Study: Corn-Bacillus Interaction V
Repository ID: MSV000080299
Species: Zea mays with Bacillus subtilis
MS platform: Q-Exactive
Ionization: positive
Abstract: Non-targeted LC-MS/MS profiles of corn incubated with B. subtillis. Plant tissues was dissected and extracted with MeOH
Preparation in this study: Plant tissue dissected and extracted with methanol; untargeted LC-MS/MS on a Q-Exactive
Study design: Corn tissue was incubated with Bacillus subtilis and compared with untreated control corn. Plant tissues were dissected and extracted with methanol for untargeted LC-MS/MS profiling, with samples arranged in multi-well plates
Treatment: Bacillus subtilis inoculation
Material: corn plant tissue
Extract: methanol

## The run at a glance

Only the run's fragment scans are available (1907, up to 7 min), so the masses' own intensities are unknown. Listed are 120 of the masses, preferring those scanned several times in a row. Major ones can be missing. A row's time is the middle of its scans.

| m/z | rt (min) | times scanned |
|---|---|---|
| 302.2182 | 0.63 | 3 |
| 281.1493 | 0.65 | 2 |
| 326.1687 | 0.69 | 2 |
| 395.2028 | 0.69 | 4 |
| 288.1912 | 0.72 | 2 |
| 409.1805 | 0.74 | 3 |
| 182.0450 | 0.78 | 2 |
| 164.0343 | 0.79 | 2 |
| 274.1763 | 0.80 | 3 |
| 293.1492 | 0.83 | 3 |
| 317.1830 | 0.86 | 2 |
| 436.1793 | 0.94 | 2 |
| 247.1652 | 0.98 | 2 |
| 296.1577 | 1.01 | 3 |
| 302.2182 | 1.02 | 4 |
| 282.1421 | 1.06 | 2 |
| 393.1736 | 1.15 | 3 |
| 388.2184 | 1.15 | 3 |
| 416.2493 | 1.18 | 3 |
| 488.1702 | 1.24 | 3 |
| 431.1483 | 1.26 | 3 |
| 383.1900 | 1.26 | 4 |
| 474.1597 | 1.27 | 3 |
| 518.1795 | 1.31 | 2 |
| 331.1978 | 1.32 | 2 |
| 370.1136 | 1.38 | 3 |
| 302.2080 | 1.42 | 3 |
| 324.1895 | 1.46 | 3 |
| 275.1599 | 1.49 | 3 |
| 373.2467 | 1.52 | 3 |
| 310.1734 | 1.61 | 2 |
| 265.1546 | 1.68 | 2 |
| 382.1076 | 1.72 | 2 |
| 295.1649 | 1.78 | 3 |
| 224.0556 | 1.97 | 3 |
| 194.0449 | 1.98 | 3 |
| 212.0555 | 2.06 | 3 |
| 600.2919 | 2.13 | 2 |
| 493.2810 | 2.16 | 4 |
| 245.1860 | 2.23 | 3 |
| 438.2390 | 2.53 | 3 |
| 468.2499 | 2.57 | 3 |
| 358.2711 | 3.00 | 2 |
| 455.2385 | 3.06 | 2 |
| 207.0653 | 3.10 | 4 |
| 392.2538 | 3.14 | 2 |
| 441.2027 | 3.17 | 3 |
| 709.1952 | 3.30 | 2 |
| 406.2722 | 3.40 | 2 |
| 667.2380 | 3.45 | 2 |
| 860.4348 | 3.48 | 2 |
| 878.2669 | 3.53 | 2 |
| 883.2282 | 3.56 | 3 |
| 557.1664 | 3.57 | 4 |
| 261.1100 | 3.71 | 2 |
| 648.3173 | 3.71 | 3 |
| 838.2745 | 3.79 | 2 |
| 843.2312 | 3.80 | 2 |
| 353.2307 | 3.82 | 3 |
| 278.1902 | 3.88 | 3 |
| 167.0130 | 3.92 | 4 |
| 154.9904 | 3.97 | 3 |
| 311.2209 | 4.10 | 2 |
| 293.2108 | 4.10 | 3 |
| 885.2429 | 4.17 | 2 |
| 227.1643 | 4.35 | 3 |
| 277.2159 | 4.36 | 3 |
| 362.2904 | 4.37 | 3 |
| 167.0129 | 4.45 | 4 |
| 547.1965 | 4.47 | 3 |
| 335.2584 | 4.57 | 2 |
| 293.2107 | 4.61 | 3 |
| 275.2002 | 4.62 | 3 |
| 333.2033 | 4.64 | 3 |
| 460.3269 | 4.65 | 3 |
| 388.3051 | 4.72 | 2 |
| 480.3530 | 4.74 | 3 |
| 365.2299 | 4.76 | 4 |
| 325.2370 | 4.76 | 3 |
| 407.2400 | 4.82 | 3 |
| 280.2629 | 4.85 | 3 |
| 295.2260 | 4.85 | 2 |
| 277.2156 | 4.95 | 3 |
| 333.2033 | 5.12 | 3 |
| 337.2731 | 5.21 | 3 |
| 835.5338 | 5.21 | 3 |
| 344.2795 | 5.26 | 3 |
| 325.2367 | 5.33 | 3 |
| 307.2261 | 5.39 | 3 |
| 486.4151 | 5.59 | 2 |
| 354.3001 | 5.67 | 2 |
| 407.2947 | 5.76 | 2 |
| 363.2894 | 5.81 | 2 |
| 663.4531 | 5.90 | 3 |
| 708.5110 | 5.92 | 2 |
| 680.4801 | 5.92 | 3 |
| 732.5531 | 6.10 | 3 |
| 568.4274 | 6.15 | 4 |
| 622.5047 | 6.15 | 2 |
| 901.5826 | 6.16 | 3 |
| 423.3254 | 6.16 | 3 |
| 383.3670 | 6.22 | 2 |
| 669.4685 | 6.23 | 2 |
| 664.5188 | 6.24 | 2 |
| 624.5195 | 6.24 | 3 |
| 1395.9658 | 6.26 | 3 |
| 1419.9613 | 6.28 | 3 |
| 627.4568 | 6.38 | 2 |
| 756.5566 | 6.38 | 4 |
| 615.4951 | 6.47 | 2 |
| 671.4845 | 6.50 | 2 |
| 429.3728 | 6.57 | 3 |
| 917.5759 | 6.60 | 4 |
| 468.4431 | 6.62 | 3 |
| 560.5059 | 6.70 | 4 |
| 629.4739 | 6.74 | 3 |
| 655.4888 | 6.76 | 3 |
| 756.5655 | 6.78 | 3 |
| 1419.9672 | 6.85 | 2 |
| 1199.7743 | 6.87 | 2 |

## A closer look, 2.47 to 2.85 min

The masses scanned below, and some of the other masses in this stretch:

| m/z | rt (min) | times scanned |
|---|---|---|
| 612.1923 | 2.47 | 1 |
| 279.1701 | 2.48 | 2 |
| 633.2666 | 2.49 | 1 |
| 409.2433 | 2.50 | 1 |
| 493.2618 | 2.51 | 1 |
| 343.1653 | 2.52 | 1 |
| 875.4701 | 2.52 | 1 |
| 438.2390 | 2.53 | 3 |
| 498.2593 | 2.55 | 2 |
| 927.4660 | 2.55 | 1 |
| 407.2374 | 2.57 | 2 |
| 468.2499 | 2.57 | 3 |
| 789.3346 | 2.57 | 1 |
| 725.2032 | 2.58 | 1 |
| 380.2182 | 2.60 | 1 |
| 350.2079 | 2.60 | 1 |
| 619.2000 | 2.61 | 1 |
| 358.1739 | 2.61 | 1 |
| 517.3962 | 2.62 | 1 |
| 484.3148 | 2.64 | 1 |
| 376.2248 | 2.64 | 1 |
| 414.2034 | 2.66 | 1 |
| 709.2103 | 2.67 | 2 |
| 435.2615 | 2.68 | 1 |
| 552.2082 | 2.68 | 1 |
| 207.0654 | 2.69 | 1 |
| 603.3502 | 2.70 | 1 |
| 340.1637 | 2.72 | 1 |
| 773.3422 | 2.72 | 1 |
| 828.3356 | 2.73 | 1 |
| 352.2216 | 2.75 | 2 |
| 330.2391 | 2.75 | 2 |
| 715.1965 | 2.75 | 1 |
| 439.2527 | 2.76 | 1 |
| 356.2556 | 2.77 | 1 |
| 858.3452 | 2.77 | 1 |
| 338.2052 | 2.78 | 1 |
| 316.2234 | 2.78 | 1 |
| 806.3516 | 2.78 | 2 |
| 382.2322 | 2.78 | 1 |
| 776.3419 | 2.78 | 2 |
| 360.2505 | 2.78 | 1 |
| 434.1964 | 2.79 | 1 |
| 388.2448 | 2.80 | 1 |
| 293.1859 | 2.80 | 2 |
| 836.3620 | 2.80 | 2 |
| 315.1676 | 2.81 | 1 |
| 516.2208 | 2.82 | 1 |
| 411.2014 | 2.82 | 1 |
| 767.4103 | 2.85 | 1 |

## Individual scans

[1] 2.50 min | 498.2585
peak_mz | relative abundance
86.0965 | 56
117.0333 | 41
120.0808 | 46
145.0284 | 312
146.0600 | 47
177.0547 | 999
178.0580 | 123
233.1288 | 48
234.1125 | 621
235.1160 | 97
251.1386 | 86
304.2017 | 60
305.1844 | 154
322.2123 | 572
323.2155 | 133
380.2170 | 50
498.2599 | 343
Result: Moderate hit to Di-feruloyl-spermidine, c1cc(C=CC(=O)NCCCNCCCCNC(=O)C=Cc2ccc(O)c(OC)c2)cc(OC)c1O; C27H35N3O6 as [M+H]+. The formula is firmer than the structure.
Peaks:
- 145.0284 C9H5O2+
- 177.0547 C10H9O3+
- 234.1125 C13H16NO3+
- 305.1844 C17H25N2O3+
- 322.2123 C17H28N3O3+
- 498.2599 C27H36N3O6+ (precursor)

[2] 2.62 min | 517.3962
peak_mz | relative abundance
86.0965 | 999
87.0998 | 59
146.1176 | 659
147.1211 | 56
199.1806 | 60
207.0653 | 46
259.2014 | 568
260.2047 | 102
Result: The ion is C26H53N4O6+. (p = 0.98). Class: Carboxylic acids and derivatives.
Peaks:
- 86.0965 C5H12N+
- 146.1176 C7H16NO2+
- 199.1806 C11H23N2O+
- 259.2014 C13H27N2O3+

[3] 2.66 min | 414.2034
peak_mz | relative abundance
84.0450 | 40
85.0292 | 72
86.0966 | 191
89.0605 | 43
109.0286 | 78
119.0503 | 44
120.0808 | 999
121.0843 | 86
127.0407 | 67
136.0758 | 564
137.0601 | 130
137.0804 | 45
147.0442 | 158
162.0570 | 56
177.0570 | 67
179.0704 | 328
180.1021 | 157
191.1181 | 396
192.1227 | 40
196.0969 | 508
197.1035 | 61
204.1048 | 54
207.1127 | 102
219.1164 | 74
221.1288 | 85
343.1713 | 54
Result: C22H28N3O5+; most likely C22H27N3O5 as [M+H]+. No structure assigned. (p = 1.00).
Ranked candidates for C22H27N3O5 [M+H]+:
- COC(=O)C(Cc1ccc(O)cc1)NC(=O)C(Cc1ccccc1)NC(=O)C(C)N (in silico), p=16%
- none of these, p=84%
Peaks:
- 84.0450 C4H6NO+
- 85.0292 C4H5O2+
- 86.0966 C5H12N+
- 109.0286 C6H5O2+
- 120.0808 C8H10N+
- 136.0758 C8H10NO+
- 137.0601 C8H9O2+
- 147.0442 C9H7O2+
- 179.0704 C10H11O3+
- 180.1021 C10H14NO2+
- 191.1181 C11H15N2O+
- 196.0969 C10H14NO3+
- 207.1127 C11H15N2O2+
- 219.1164 C17H15+
- 221.1288 C12H17N2O2+

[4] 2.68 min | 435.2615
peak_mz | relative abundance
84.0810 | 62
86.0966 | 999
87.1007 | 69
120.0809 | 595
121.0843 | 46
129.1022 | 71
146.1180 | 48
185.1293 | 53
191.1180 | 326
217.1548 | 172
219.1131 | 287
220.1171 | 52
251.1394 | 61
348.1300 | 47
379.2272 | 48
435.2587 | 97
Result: C22H35N4O5+; most likely C22H34N4O5 as [M+H]+. No structure assigned. (p = 0.98). Class: Polypeptides.
Peaks:
- 84.0810 C5H10N+
- 86.0966 C5H12N+
- 120.0809 C8H10N+
- 129.1022 C6H13N2O+
- 146.1180 C7H16NO2+
- 185.1293 C9H17N2O2+
- 191.1180 C11H15N2O+
- 217.1548 C10H21N2O3+
- 219.1131 C12H15N2O2+
- 251.1394 C13H19N2O3+
- 435.2587 C22H35N4O5+ (precursor)

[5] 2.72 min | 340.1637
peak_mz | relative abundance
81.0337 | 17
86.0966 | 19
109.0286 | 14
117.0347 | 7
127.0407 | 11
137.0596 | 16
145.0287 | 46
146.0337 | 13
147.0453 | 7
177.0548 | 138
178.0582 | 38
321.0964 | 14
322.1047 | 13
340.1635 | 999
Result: C17H23N3NaO3+; most likely C17H23N3O3 as [M+Na]+. No structure assigned. This ion alone may not settle the call. (p = 0.93).
Peaks:
- 81.0337 C5H5O+
- 86.0966 C5H12N+
- 109.0286 C6H5O2+
- 137.0596 C8H9O2+
- 145.0287 C9H5O2+
- 177.0548 C10H9O3+
- 340.1635 C17H23N3NaO3+ (precursor)

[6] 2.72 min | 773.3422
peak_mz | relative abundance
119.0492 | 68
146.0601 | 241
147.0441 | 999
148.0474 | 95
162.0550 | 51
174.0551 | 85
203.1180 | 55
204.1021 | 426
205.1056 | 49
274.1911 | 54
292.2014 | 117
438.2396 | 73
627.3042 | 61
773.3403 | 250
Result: [M+Na]+ of C38H50N6O10; a weak lead is CC(C)C(NC(=O)C1CCCN1C(=O)C(N)Cc1ccc(O)cc1)C(=O)NC(CCC(=O)O)C(=O)N1CCCC1C(=O)NC(Cc1ccccc1)C(=O)O or something close to it. This ion alone may not settle the call. (p = 0.57).
Peaks:
- 119.0492 C8H7O+
- 146.0601 C9H8NO+
- 147.0441 C9H7O2+
- 162.0550 C9H8NO2+
- 174.0551 C10H8NO2+
- 203.1180 C12H15N2O+
- 204.1021 C12H14NO2+
- 274.1911 C16H24N3O+
- 773.3403 C38H50N6NaO10+ (precursor)

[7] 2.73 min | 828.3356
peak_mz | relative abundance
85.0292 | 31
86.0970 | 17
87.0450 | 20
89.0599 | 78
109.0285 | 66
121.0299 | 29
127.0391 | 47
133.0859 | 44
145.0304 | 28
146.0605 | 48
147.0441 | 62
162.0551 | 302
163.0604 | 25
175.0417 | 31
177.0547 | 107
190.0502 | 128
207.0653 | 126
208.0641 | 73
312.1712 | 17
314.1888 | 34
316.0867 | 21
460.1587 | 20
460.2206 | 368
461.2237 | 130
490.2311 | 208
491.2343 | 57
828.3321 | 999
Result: C42H51N3NaO13+; most likely C42H51N3O13 as [M+Na]+. No structure assigned. This ion alone may not settle the call. (p = 0.81).
Peaks:
- 85.0292 C4H5O2+
- 86.0970 C5H12N+
- 87.0450 C4H7O2+
- 89.0599 C4H9O2+
- 109.0285 C6H5O2+
- 127.0391 C6H7O3+
- 133.0859 C6H13O3+
- 146.0605 C9H8NO+
- 147.0441 C9H7O2+
- 162.0551 C9H8NO2+
- 177.0547 C10H9O3+
- 190.0502 C10H8NO3+
- 207.0653 C11H11O4+
- 208.0641 C13H8N2O+•
- 828.3321 C42H51N3NaO13+ (precursor)

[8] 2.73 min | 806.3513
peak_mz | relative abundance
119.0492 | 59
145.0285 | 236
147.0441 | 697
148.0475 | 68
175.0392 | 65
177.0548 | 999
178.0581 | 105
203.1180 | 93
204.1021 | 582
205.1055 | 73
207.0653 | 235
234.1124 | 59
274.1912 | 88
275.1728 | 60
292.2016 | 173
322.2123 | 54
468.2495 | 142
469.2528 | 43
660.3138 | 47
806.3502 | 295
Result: Elutes with scan 7, and the two masses fit one molecule, C42H51N3O13, as [M+Na]+ there and [M+H]+ here. That would make the ion C42H52N3O13+.
Peaks:
- 119.0492 C8H7O+
- 145.0285 C9H5O2+
- 147.0441 C9H7O2+
- 175.0392 C10H7O3+
- 177.0548 C10H9O3+
- 203.1180 C12H15N2O+
- 204.1021 C12H14NO2+
- 207.0653 C11H11O4+
- 234.1124 C13H16NO3+
- 274.1912 C16H24N3O+
- 292.2016 C16H26N3O2+
- 322.2123 C17H28N3O3+
- 468.2495 C26H34N3O5+
- 806.3502 C42H52N3O13+ (precursor)

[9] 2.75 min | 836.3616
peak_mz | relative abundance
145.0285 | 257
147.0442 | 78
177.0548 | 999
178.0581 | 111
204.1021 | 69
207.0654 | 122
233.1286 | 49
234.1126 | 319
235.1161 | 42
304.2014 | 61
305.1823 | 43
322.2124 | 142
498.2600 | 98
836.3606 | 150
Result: C43H54N3O14+; most likely C43H53N3O14 as [M+H]+. No structure assigned. (p = 0.81).
Peaks:
- 145.0285 C9H5O2+
- 147.0442 C9H7O2+
- 177.0548 C10H9O3+
- 204.1021 C12H14NO2+
- 207.0654 C11H11O4+
- 233.1286 C13H17N2O2+
- 234.1126 C13H16NO3+
- 304.2014 C17H26N3O2+
- 322.2124 C17H28N3O3+
- 498.2600 C27H36N3O6+
- 836.3606 C43H54N3O14+ (precursor)

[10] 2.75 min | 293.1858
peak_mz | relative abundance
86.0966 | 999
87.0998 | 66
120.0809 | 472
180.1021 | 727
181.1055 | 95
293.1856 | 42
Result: [M+H]+ of C16H24N2O3; probably COC(=O)C(Cc1ccccc1)NC(=O)C(N)CC(C)C or a near isomer. (p = 0.70). Class: Carboxylic acids and derivatives.
Peaks:
- 86.0966 C5H12N+
- 120.0809 C8H10N+
- 180.1021 C10H14NO2+
- 293.1856 C16H25N2O3+ (precursor)

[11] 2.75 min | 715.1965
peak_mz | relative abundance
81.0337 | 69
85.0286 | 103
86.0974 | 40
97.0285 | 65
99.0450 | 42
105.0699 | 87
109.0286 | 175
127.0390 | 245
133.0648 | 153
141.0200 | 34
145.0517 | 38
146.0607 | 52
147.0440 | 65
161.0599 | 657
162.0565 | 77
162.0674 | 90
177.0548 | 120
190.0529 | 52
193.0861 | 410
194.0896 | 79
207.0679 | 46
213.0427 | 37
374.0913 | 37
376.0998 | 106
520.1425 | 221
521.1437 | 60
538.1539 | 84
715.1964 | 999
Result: By mass alone: 105.0699 C8H9+, 99.0450 C5H7O2+, 86.0974 C5H12N+, 85.0286 C4H5O2+, 81.0337 C5H5O+. No confident formula. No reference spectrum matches.

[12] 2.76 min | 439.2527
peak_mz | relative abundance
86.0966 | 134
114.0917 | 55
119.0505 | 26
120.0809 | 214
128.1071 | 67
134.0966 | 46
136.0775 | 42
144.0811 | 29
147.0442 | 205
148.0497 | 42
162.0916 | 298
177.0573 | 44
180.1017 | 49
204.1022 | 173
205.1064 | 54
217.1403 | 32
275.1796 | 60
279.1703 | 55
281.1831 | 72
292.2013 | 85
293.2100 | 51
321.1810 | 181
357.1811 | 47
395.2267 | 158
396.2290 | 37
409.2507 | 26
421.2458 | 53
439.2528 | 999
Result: By mass alone: 144.0811 C10H10N+, 134.0966 C9H12N+, 120.0809 C8H10N+, 114.0917 C6H12NO+, 86.0966 C5H12N+. Commonly read as 120.0809 (phenylalanine immonium), 86.0966 (leucine or isoleucine immonium), though other structures fit. Candidate ion formulas, none certain: C21H35N4O6+, score 0.09. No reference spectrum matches.

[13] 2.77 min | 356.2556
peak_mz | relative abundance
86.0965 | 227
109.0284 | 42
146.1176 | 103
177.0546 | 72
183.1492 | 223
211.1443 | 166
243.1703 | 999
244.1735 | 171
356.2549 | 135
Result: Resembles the [M+H]+ spectrum of diprotin A (CCC(C)C(N)C(=O)N1CCCC1C(=O)NC(C(=O)O)C(C)CC, m/z 342.2387); the precursor differs by +CH2. Formula C18H33N3O4, [M+H]+. The scaffold is a hypothesis.
Peaks:
- 86.0965 C5H12N+
- 146.1176 C7H16NO2+
- 183.1492 C10H19N2O+
- 211.1443 C11H19N2O2+
- 243.1703 C12H23N2O3+
- 356.2549 C18H34N3O4+ (precursor)

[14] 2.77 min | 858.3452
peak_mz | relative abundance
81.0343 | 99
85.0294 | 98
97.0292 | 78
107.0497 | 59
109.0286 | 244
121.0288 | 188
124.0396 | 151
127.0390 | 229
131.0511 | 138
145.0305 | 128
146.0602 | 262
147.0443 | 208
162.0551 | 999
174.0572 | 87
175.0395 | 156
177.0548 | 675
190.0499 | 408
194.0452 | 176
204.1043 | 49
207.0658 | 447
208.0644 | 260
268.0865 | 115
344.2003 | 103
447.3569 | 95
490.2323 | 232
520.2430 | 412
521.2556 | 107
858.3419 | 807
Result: Appears at about the same time as scan 9, and together they fit one molecule, C43H53N3O14, as [M+H]+ there and [M+Na]+ here. That would make the ion C43H53N3NaO14+.
Peaks:
- 81.0343 C5H5O+
- 97.0292 C5H5O2+
- 107.0497 C7H7O+
- 109.0286 C6H5O2+
- 121.0288 C7H5O2+
- 124.0396 C6H6NO2+
- 127.0390 C6H7O3+
- 146.0602 C9H8NO+
- 147.0443 C9H7O2+
- 162.0551 C9H8NO2+
- 175.0395 C10H7O3+
- 177.0548 C10H9O3+
- 190.0499 C10H8NO3+
- 194.0452 C9H8NO4+
- 207.0658 C11H11O4+
- 208.0644 C13H8N2O+•
- 268.0865 C18H10N3+
- 858.3419 C43H53N3NaO14+ (precursor)

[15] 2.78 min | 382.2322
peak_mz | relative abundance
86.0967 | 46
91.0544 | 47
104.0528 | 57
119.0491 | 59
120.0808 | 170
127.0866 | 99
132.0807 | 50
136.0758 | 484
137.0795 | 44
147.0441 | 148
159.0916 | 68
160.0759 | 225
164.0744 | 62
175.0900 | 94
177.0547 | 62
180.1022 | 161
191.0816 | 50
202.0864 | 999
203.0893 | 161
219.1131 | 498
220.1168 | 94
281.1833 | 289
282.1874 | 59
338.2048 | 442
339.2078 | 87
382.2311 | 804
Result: By mass alone: 159.0916 C10H11N2+, 120.0808 C8H10N+. Commonly read as 120.0808 (phenylalanine immonium), though other structures fit. No confident formula. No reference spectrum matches.

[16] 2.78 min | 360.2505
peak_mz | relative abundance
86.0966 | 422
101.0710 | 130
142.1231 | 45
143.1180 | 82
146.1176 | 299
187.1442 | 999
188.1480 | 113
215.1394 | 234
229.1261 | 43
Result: C17H34N3O5+; most likely C17H33N3O5 as [M+H]+. No structure assigned. (p = 0.98).
Peaks:
- 86.0966 C5H12N+
- 101.0710 C4H9N2O+
- 142.1231 C8H16NO+
- 143.1180 C7H15N2O+
- 146.1176 C7H16NO2+
- 187.1442 C9H19N2O2+
- 215.1394 C10H19N2O3+

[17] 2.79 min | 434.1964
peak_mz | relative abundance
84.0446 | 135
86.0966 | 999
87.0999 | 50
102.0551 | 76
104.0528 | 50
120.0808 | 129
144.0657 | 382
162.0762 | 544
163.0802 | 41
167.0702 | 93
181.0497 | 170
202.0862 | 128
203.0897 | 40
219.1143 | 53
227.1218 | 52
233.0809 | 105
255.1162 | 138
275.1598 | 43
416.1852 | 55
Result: Tentative composition C18H32N3O7S+. (p = 0.51).
Peaks:
- 84.0446 C4H6NO+
- 86.0966 C5H12N+
- 102.0551 C4H8NO2+
- 104.0528 C4H10NS+
- 120.0808 C8H10N+
- 144.0657 C6H10NO3+
- 162.0762 C6H12NO4+
- 167.0702 C9H11O3+
- 181.0497 C9H9O4+
- 202.0862 C12H12NO2+
- 227.1218 C11H19N2OS+
- 233.0809 C13H13O4+
- 255.1162 C12H19N2O2S+
- 275.1598 C12H23N2O5+
- 416.1852 C18H30N3O6S+

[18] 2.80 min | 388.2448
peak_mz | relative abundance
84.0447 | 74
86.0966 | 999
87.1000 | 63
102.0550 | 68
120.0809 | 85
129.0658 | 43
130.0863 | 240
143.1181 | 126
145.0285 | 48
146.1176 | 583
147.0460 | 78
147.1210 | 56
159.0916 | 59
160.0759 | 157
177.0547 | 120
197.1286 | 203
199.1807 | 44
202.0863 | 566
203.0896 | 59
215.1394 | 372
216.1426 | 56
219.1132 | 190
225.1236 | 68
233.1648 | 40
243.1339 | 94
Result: C18H34N3O6+; most likely C18H33N3O6 as [M+H]+. No structure assigned. (p = 0.99).
Peaks:
- 84.0447 C4H6NO+
- 86.0966 C5H12N+
- 102.0550 C4H8NO2+
- 120.0809 C8H10N+
- 129.0658 C5H9N2O2+
- 130.0863 C6H12NO2+
- 143.1181 C7H15N2O+
- 145.0285 C9H5O2+
- 146.1176 C7H16NO2+
- 159.0916 C10H11N2+
- 160.0759 C10H10NO+
- 177.0547 C10H9O3+
- 197.1286 C10H17N2O2+
- 199.1807 C11H23N2O+
- 202.0863 C12H12NO2+
- 215.1394 C10H19N2O3+
- 225.1236 C11H17N2O3+
- 243.1339 C11H19N2O4+

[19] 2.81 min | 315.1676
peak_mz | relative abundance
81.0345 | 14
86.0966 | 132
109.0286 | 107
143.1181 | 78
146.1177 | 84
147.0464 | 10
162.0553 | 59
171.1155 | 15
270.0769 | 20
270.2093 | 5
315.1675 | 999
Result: Comes out with scan 10, and together they fit one molecule, C16H24N2O3, as [M+H]+ there and [M+Na]+ here. That would make the ion C16H24N2NaO3+.
Peaks:
- 81.0345 C5H5O+
- 86.0966 C5H12N+
- 109.0286 C6H5O2+
- 143.1181 C7H15N2O+
- 146.1177 C7H16NO2+
- 162.0553 C9H8NO2+
- 315.1675 C16H24N2NaO3+ (precursor)

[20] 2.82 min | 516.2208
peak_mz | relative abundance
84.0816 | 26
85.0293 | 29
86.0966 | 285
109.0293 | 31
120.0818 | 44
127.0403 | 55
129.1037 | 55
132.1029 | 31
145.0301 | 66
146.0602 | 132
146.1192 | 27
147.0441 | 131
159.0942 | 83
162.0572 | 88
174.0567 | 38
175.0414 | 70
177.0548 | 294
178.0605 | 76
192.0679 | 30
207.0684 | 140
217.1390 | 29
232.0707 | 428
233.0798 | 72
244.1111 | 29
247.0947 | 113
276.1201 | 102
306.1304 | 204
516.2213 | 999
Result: Likely COc1cc(C(NCCO)C(CO)Oc2c(OC)cc(C=CCO)cc2OC)cc(OC)c1OC (C25H35NO9, [M+Na]+). (p = 0.71).
Ranked candidates for C25H35NO9 [M+Na]+:
- COc1cc(C(NCCO)C(CO)Oc2c(OC)cc(C=CCO)cc2OC)cc(OC)c1OC, p=71%
- none of these, p=29%
Peaks:
- 84.0816 C5H10N+
- 85.0293 C4H5O2+
- 86.0966 C5H12N+
- 109.0293 C6H5O2+
- 120.0818 C8H10N+
- 132.1029 C6H14NO2+
- 146.0602 C9H8NO+
- 147.0441 C9H7O2+
- 177.0548 C10H9O3+
- 207.0684 C14H9NO+•
- 232.0707 C11H13NaO4+•
- 247.0947 C12H16NaO4+
- 276.1201 C13H19NNaO4+
- 306.1304 C14H21NNaO5+
- 516.2213 C25H35NNaO9+ (precursor)

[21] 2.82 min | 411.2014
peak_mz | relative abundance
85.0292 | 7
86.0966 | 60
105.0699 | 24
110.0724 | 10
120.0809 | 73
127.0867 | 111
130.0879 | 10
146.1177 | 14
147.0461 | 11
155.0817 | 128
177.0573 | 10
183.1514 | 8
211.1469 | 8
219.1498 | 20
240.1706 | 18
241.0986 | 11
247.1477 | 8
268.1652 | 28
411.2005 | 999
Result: By mass alone: 120.0809 C8H10N+, 105.0699 C8H9+, 86.0966 C5H12N+, 85.0292 C4H5O2+. Commonly read as 120.0809 (phenylalanine immonium), 86.0966 (leucine or isoleucine immonium), though other structures fit. Candidate ion formulas, none certain: C22H27N4O4+, score 0.12. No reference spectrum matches.

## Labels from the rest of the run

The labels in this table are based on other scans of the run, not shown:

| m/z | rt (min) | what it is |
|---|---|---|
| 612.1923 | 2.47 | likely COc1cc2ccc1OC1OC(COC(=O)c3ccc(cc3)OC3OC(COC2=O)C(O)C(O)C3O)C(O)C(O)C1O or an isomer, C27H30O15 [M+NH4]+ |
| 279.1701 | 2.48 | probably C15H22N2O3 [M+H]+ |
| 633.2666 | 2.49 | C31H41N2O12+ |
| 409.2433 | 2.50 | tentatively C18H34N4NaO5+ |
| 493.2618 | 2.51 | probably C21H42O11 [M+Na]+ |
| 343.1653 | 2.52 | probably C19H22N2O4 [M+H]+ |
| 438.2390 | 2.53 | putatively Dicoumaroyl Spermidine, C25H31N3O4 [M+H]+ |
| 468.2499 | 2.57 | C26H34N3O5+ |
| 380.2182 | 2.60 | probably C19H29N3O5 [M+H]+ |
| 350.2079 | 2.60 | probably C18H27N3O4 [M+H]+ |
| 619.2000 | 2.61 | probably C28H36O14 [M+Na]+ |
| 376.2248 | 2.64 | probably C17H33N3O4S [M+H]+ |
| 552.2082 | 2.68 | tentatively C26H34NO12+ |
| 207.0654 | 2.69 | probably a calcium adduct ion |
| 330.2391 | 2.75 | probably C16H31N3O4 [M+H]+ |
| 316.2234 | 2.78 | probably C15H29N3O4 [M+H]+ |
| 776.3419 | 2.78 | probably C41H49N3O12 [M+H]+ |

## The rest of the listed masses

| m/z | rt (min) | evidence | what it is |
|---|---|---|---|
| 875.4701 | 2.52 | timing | probably [2M+H]+ of the molecule that gives 438.2390 (putatively Dicoumaroyl Spermidine) |
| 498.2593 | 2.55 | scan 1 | tentatively Di-feruloyl-spermidine or an isomer, C27H35N3O6 [M+H]+ |
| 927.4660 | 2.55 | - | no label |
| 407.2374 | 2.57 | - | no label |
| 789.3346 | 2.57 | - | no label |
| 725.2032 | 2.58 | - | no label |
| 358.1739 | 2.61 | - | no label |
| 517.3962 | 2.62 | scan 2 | C26H53N4O6+ |
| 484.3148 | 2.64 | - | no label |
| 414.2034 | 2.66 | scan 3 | probably C22H27N3O5 [M+H]+ |
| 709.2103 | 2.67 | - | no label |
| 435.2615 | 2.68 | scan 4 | probably C22H34N4O5 [M+H]+ |
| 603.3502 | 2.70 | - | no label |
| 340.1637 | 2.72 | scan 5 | probably C17H23N3O3 [M+Na]+ |
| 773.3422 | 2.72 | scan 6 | tentatively CC(C)C(NC(=O)C1CCCN1C(=O)C(N)Cc1ccc(O)cc1)C(=O)NC(CCC(=O)O)C(=O)N1CCCC1C(=O)NC(Cc1ccccc1)C(=O)O or an isomer, C38H50N6O10 [M+Na]+ |
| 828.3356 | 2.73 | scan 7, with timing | probably [M+Na]+ of the molecule that gives 806.3516 (C42H51N3O13) |
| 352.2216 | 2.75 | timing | probably [M+Na]+ of the molecule that gives 330.2391 (C16H31N3O4) |
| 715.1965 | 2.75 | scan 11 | no label |
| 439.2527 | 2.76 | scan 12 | no label |
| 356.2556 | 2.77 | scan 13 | probably C18H33N3O4 [M+H]+ |
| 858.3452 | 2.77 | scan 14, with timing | probably [M+Na]+ of the molecule that gives 836.3620 (C43H53N3O14) |
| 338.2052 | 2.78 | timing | probably [M+Na]+ of the molecule that gives 316.2234 (C15H29N3O4) |
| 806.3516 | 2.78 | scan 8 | probably C42H51N3O13 [M+H]+ |
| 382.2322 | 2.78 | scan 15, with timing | probably [M+Na]+ of the molecule that gives 360.2505 (C17H33N3O5) |
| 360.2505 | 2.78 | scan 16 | probably C17H33N3O5 [M+H]+ |
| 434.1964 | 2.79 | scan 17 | tentatively C18H32N3O7S+ |
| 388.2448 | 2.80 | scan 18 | probably C18H33N3O6 [M+H]+ |
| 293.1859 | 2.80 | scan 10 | likely COC(=O)C(Cc1ccccc1)NC(=O)C(N)CC(C)C or an isomer, C16H24N2O3 [M+H]+ |
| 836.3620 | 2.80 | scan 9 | probably C43H53N3O14 [M+H]+ |
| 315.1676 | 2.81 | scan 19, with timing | probably [M+Na]+ of the molecule that gives 293.1859 (likely COC(=O)C(Cc1ccccc1)NC(=O)C(N)CC(C)C or an isomer) |
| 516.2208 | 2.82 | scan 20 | likely COc1cc(C(NCCO)C(CO)Oc2c(OC)cc(C=CCO)cc2OC)cc(OC)c1OC, C25H35NO9 [M+Na]+ |
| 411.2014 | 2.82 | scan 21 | no label |
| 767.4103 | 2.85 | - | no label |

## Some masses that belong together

- At 2.53 min, 2 masses probably come from one molecule, putatively Dicoumaroyl Spermidine (C25H31N3O4): 438.2390 [M+H]+ and 875.4701 [2M+H]+.
- At 2.75 min, 2 masses probably come from one molecule, C16H31N3O4: 330.2391 [M+H]+ and 352.2216 [M+Na]+.
- At 2.78 min, 2 masses probably come from one molecule, C15H29N3O4: 316.2234 [M+H]+ and 338.2052 [M+Na]+.
- At 2.78 min, 2 masses probably come from one molecule, C42H51N3O13: 806.3516 [M+H]+ and 828.3356 [M+Na]+.
- At 2.78 min, 2 masses probably come from one molecule, C17H33N3O5: 360.2505 [M+H]+ and 382.2322 [M+Na]+.
- At 2.80 min, 2 masses probably come from one molecule, likely COC(=O)C(Cc1ccccc1)NC(=O)C(N)CC(C)C or an isomer (C16H24N2O3): 293.1859 [M+H]+ and 315.1676 [M+Na]+.
- At 2.80 min, 2 masses probably come from one molecule, C43H53N3O14: 836.3620 [M+H]+ and 858.3452 [M+Na]+.